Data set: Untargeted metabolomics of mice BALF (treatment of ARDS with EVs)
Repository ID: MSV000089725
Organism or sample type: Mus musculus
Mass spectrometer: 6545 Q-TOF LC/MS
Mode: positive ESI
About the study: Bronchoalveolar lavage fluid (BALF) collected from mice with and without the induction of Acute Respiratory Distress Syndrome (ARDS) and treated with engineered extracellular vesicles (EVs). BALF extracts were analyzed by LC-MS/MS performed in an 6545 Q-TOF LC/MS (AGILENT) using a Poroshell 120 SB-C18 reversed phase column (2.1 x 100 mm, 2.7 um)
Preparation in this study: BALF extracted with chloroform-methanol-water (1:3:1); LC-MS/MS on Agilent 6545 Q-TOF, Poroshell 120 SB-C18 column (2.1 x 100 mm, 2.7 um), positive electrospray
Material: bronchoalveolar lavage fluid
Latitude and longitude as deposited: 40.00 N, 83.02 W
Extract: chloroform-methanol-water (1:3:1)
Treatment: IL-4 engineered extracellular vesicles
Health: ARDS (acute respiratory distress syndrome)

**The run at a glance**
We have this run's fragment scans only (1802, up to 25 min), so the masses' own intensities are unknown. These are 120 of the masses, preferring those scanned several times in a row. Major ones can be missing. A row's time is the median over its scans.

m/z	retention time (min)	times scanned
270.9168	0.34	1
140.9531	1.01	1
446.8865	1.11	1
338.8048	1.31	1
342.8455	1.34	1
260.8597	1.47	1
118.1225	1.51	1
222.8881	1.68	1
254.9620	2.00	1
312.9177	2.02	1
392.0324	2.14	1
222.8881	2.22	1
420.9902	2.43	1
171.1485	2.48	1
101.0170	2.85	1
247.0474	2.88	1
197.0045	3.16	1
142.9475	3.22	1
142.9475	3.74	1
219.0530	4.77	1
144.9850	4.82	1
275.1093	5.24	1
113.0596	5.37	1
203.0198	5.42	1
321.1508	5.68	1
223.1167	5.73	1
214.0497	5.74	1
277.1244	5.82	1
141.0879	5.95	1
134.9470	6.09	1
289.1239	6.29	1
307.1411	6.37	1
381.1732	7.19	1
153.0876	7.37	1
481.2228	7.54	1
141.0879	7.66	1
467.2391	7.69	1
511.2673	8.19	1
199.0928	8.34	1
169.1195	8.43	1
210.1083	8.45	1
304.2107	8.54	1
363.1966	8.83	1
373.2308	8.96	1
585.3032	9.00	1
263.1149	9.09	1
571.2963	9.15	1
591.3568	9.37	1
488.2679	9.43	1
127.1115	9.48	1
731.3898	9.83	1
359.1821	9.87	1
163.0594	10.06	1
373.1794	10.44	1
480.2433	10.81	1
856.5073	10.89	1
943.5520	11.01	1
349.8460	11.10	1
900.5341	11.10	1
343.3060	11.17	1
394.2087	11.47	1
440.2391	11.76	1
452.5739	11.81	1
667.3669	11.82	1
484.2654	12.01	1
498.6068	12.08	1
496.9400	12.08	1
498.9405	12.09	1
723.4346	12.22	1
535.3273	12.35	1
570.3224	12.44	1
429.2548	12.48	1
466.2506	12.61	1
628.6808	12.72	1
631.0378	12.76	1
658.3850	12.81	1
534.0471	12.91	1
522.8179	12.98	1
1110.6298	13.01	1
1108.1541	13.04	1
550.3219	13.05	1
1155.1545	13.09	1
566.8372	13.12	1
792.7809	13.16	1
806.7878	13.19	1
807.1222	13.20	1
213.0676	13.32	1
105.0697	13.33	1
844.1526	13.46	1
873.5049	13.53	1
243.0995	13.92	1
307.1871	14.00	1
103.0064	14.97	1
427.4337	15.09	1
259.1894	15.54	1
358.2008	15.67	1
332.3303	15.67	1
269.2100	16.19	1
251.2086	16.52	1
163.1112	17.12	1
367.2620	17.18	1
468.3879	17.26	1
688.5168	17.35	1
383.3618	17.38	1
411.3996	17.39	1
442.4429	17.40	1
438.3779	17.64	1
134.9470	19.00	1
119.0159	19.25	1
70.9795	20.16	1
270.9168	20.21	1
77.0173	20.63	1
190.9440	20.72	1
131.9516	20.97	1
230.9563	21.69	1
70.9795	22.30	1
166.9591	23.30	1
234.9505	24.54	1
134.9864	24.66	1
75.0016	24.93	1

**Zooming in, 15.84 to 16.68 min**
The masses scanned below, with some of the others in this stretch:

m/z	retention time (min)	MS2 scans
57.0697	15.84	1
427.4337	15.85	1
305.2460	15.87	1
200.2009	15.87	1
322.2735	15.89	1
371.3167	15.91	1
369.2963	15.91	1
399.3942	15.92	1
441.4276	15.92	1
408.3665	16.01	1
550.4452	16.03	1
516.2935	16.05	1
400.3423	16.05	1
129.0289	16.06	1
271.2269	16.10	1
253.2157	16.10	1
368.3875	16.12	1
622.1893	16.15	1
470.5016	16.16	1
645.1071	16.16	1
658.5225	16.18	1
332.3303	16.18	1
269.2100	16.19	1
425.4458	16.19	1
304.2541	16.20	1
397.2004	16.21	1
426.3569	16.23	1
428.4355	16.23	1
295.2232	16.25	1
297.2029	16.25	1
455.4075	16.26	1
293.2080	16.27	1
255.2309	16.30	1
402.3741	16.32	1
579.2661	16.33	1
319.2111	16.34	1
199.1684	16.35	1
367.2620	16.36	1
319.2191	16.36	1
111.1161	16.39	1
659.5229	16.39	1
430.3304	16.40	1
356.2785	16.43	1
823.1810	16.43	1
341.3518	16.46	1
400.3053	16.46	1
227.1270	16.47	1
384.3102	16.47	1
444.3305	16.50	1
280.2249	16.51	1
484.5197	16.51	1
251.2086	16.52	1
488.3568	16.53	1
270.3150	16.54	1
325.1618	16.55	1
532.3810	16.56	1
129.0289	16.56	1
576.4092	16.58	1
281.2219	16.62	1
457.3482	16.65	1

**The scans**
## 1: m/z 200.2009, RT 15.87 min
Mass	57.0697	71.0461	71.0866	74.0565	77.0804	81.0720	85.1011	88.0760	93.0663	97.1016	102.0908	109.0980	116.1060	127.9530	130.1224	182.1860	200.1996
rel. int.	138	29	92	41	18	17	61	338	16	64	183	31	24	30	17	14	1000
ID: Likely Dodecanamide, CCCCCCCCCCCC(N)=O or a close isomer (C12H25NO, [M+H]+). Likely class: Fatty Acyls.
Annotated peaks: m/z 57.0697 C4H9+ | m/z 85.1011 C6H13+ | m/z 88.0760 C4H10NO+ | m/z 97.1016 C7H13+ | m/z 102.0908 C5H12NO+ (loss of C7H14) | m/z 116.1060 C6H14NO+ (loss of C6H12) | m/z 130.1224 C7H16NO+ (loss of C5H10) | m/z 200.1996 C12H26NO+ (precursor)

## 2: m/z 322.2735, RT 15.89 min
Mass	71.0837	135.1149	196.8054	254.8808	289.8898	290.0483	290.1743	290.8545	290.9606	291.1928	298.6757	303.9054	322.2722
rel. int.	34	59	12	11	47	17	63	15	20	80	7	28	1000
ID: Best ion formula, uncertain: C20H36NO2+.

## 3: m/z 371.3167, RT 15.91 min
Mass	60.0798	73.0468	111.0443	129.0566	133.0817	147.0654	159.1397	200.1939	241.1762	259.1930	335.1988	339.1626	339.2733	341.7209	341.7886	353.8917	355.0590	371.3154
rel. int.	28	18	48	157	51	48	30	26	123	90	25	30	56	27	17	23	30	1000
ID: The ion is C22H43O4+. A better scan would help confirm this.

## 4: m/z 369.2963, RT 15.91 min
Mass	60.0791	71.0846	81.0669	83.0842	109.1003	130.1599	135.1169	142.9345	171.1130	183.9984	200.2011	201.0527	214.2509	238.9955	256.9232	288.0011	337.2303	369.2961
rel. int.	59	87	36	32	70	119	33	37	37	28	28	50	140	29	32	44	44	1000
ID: No formula scored well. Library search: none.

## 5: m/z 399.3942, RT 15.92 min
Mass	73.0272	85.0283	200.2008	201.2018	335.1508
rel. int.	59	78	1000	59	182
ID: Comes out with scan 1, and together they fit one molecule, C12H25NO, as [M+H]+ there and [2M+H]+ here. That would make the ion C24H51N2O2+.
Annotated peaks: m/z 73.0272 C3H5O2+ | m/z 85.0283 C4H5O2+ | m/z 200.2008 C12H26NO+

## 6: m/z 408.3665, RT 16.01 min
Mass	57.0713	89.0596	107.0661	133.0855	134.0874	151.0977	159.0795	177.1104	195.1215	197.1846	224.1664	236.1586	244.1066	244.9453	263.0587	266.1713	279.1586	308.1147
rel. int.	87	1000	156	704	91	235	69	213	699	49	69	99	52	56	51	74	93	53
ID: [M+NH4]+ of C22H46O5; a weak lead is 2-[2-[2-(2-tetradecoxyethoxy)ethoxy]ethoxy]ethanol, CCCCCCCCCCCCCCOCCOCCOCCOCCO or something close to it.
Annotated peaks: m/z 195.1215 C8H19O5+

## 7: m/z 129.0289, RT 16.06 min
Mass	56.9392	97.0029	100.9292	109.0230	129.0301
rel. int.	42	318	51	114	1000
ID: Precursor loses HF to 109.0230, CH4O to 97.0029. No formula scored well. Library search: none.

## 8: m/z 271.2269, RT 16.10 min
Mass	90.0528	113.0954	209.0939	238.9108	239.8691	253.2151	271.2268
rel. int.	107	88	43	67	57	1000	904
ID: Best ion formula, uncertain: C16H31O3+. A better scan would help confirm this.
Annotated peaks: m/z 113.0954 C7H13O+ | m/z 253.2151 C16H29O2+ (loss of H2O) | m/z 271.2268 C16H31O3+ (precursor)

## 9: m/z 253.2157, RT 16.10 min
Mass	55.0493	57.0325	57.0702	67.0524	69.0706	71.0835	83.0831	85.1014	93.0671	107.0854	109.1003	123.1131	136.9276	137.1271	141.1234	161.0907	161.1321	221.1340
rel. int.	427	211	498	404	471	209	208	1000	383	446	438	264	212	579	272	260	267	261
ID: The ion is C16H29O2+. Some main peaks are unassigned, so the spectrum may be mixed.

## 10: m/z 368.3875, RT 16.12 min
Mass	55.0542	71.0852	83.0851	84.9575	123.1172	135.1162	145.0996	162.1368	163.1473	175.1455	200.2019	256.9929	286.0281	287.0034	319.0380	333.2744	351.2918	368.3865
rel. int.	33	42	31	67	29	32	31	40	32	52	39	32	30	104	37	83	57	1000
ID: No formula scored well. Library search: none.

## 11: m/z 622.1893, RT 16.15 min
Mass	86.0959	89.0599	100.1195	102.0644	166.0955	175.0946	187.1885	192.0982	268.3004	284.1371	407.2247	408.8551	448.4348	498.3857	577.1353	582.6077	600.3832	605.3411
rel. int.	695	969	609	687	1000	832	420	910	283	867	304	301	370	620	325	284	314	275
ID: No formula scored well. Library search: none.

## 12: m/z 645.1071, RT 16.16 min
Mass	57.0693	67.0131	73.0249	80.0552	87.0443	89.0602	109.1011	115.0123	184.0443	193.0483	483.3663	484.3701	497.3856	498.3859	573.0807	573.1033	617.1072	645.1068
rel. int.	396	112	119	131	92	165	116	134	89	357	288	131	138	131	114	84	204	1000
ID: No formula scored well. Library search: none.

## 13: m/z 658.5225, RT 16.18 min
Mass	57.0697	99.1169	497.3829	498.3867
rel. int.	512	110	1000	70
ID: [M+NH4]+ of C37H68O8; a weak lead is CCCCC(CC)C(=O)OCC(COC(=O)C(CC)CCCC)(COC(=O)C(CC)CCCC)COC(=O)C(CC)CCCC or something close to it. Likely class: Carboxylic acids and derivatives.
Annotated peaks: m/z 57.0697 C4H9+ | m/z 99.1169 C7H15+ | m/z 497.3829 C29H53O6+
Structure candidates for C37H68O8 [M+NH4]+, most likely first: CCCCC(CC)C(=O)OCC(COC(=O)C(CC)CCCC)(COC(=O)C(CC)CCCC)COC(=O)C(CC)CCCC: 25% | CCCC(CCC)C(=O)OCC(COC(=O)C(CCC)CCC)(COC(=O)C(CCC)CCC)COC(=O)C(CCC)CCC: 13% | CC(C)C(C(=O)OCC(COC(=O)C(C(C)C)C(C)C)(COC(=O)C(C(C)C)C(C)C)COC(=O)C(C(C)C)C(C)C)C(C)C: 5% | [3-octanoyloxy-2,2-bis(octanoyloxymethyl)propyl] octanoate, CCCCCCCC(=O)OCC(COC(=O)CCCCCCC)(COC(=O)CCCCCCC)COC(=O)CCCCCCC: 4% | none of these: 53%

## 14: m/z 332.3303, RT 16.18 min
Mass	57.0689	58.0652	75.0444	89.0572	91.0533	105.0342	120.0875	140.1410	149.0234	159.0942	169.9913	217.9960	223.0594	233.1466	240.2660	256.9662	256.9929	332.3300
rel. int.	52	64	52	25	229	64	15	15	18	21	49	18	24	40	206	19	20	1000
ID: [M]+ of C23H42N; a weak lead is Benzyl-dimethyl-tetradecylammonium, CCCCCCCCCCCCCC[N+](C)(C)Cc1ccccc1 or something close to it. Likely class: Benzene and substituted derivatives.
Annotated peaks: m/z 57.0689 C4H9+ | m/z 58.0652 C3H8N+ | m/z 91.0533 C7H7+ | m/z 240.2660 C16H34N+ (loss of C7H8) | m/z 332.3300 C23H42N+ (precursor)

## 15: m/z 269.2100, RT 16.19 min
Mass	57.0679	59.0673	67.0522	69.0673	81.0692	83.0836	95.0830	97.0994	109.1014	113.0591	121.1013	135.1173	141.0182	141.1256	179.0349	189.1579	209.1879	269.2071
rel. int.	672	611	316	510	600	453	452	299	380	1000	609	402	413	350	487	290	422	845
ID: Precursor loses C2H4O2 to 209.1879. No formula scored well. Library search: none.

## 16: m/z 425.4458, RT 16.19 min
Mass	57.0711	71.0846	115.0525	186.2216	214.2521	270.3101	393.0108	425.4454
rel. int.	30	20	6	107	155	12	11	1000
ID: Likely 1-dodecyl-3-tetradecylurea, CCCCCCCCCCCCCCNC(=O)NCCCCCCCCCCCC or a close isomer (C27H56N2O, [M+H]+).
Annotated peaks: m/z 71.0846 C5H11+ | m/z 186.2216 C12H28N+ | m/z 214.2521 C14H32N+ | m/z 425.4454 C27H57N2O+ (precursor)

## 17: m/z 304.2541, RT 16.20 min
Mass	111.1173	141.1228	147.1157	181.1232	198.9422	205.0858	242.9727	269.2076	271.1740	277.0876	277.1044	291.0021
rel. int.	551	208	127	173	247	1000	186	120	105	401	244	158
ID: No formula scored well. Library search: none.

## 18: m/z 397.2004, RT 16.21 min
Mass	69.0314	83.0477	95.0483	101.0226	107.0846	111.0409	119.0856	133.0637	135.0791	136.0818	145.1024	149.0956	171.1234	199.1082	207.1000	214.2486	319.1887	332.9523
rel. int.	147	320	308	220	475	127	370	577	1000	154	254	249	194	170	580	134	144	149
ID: Best ion formula, uncertain: C24H29O5+.
Annotated peaks: m/z 95.0483 C6H7O+ | m/z 101.0226 C4H5O3+ | m/z 107.0846 C8H11+ | m/z 119.0856 C9H11+ | m/z 133.0637 C9H9O+ | m/z 135.0791 C9H11O+ | m/z 149.0956 C10H13O+ | m/z 207.1000 C12H15O3+

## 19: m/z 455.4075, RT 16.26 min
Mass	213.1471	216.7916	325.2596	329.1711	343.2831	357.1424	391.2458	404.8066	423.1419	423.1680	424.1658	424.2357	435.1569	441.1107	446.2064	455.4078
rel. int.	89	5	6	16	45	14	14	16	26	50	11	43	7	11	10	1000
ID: Best ion formula, uncertain: C28H55O4+.

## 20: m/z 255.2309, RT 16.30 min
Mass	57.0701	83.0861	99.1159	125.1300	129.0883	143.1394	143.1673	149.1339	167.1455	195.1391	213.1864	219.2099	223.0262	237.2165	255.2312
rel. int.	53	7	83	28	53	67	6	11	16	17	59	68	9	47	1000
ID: C16H31O2+; most likely C16H30O2 as [M+H]+. No structure assigned.

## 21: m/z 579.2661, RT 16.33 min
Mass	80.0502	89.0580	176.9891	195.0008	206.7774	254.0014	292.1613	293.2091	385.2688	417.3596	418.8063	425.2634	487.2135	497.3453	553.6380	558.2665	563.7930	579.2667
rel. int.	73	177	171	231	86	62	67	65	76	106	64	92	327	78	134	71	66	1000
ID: No formula scored well. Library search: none.

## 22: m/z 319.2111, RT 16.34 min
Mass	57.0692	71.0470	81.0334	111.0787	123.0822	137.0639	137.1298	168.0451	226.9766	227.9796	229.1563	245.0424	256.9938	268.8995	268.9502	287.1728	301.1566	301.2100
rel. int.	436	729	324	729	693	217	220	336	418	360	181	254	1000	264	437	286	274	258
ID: No formula scored well. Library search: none.

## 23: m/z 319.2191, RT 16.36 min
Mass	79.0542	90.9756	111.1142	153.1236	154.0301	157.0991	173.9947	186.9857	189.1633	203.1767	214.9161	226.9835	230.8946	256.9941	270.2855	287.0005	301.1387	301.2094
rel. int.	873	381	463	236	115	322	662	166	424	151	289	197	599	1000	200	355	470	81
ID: No formula scored well. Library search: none.

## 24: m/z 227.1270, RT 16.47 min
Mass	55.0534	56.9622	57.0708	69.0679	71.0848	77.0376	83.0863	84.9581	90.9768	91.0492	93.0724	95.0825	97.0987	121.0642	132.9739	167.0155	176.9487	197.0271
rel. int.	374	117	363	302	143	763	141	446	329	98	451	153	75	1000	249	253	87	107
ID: Best ion formula, uncertain: C12H19O4+.

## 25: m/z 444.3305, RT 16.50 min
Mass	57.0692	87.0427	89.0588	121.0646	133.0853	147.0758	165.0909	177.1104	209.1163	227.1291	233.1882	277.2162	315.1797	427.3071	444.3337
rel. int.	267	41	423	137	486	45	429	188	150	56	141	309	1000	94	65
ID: Likely CC(C)(C)CC(C)(C)c1ccc(OCCOCCOCCOCCOCCO)cc1 (C24H42O6, [M+NH4]+).
Annotated peaks: m/z 57.0692 C4H9+ | m/z 87.0427 C4H7O2+ | m/z 121.0646 C8H9O+ | m/z 165.0909 C10H13O2+ | m/z 209.1163 C12H17O3+ | m/z 233.1882 C16H25O+ | m/z 315.1797 C16H27O6+ | m/z 444.3337 C24H46NO6+ (precursor)
Structure candidates for C24H42O6 [M+NH4]+, most likely first: CC(C)(C)CC(C)(C)c1ccc(OCCOCCOCCOCCOCCO)cc1: 76% | none of these: 24%

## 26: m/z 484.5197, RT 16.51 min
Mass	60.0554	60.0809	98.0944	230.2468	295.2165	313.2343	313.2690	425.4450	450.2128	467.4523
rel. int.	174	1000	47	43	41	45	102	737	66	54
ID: Precursor loses C3H9N to 425.4450. Tentative formulas, best first: C30H66N3O+, score 0.09. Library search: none.

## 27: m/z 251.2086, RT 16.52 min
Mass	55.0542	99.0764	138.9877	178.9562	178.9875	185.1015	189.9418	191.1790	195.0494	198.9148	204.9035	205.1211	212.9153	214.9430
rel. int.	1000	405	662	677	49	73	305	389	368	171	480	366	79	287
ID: The ion is C13H28N2NaO+. This ion alone may not settle the call. Some main peaks are unassigned, so the spectrum may be mixed.

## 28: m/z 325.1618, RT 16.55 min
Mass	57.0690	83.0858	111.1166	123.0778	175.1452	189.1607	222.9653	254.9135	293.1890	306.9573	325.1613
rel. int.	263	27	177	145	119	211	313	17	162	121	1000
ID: No formula scored well. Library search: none.

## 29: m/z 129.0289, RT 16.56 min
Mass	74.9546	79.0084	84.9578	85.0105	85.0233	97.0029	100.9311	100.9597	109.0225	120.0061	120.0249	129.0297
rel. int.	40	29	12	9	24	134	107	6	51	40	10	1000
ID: Precursor loses HF to 109.0225, CH4O to 97.0029. No formula scored well. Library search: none.

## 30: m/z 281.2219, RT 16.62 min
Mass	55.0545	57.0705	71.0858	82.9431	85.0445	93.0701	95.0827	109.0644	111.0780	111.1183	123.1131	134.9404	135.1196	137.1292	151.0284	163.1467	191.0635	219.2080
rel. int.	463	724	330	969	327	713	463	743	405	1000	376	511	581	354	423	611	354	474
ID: No formula scored well. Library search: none.

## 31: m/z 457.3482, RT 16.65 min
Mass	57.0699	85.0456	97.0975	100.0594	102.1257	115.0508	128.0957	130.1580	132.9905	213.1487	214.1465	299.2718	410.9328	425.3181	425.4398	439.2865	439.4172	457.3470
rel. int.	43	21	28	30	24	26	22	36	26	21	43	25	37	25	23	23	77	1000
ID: No formula scored well. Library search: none.

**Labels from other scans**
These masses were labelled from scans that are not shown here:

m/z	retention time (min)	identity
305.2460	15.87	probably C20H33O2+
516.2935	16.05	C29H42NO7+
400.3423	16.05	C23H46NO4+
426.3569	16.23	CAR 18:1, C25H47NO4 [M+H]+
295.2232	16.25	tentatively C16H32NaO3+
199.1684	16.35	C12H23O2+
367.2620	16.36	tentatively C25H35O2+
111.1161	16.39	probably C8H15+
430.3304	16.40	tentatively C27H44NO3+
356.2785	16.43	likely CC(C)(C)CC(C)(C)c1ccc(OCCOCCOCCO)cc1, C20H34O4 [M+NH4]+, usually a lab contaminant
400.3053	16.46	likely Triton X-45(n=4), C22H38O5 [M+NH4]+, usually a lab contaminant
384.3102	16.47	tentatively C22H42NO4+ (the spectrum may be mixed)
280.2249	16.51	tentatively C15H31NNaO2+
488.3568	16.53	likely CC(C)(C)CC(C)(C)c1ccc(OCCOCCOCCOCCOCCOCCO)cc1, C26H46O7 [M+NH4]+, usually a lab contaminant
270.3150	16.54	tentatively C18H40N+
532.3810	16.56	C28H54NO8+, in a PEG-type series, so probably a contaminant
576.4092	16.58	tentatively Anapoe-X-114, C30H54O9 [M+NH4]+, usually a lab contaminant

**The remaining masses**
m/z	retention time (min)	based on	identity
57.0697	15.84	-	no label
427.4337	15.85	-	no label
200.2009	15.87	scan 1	likely Dodecanamide or an isomer, C12H25NO [M+H]+, usually a lab contaminant
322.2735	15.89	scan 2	tentatively C20H36NO2+
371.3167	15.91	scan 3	probably C22H43O4+
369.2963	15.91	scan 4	no label
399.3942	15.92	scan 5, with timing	probably [2M+H]+ of the molecule that gives 200.2009 (likely Dodecanamide or an isomer), usually a lab contaminant
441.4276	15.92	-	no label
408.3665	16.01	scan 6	tentatively 2-[2-[2-(2-tetradecoxyethoxy)ethoxy]ethoxy]ethanol or an isomer, C22H46O5 [M+NH4]+, usually a lab contaminant
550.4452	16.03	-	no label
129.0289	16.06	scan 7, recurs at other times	no label (perhaps background, or a peak's tail)
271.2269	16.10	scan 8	tentatively C16H31O3+
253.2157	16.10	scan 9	probably C16H29O2+ (the spectrum may be mixed)
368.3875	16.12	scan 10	no label
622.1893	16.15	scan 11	no label
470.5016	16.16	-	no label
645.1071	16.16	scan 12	no label
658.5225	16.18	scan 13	tentatively CCCCC(CC)C(=O)OCC(COC(=O)C(CC)CCCC)(COC(=O)C(CC)CCCC)COC(=O)C(CC)CCCC or an isomer, C37H68O8 [M+NH4]+, usually a lab contaminant
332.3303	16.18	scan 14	tentatively Benzyl-dimethyl-tetradecylammonium or an isomer, C23H42N [M]+, usually a lab contaminant
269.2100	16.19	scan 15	no label
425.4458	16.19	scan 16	likely 1-dodecyl-3-tetradecylurea or an isomer, C27H56N2O [M+H]+, usually a lab contaminant
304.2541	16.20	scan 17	no label
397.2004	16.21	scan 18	tentatively C24H29O5+
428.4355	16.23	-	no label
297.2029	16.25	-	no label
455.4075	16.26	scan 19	tentatively C28H55O4+
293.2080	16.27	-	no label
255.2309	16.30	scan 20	probably C16H30O2 [M+H]+
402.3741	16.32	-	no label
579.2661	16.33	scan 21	no label
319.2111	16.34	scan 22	no label
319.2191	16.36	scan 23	no label
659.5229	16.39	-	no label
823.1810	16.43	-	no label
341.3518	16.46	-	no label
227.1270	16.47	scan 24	tentatively C12H19O4+
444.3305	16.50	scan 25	likely CC(C)(C)CC(C)(C)c1ccc(OCCOCCOCCOCCOCCO)cc1, C24H42O6 [M+NH4]+, usually a lab contaminant
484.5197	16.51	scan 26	no label
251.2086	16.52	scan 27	probably C13H28N2NaO+ (the spectrum may be mixed)
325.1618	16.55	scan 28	no label
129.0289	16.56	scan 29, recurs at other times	no label (perhaps background, or a peak's tail)
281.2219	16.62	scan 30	no label
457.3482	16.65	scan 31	no label

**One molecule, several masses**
- At 15.87 min, 2 masses probably come from one molecule, likely Dodecanamide or an isomer (C12H25NO), usually a lab contaminant: 200.2009 [M+H]+ and 399.3942 [2M+H]+.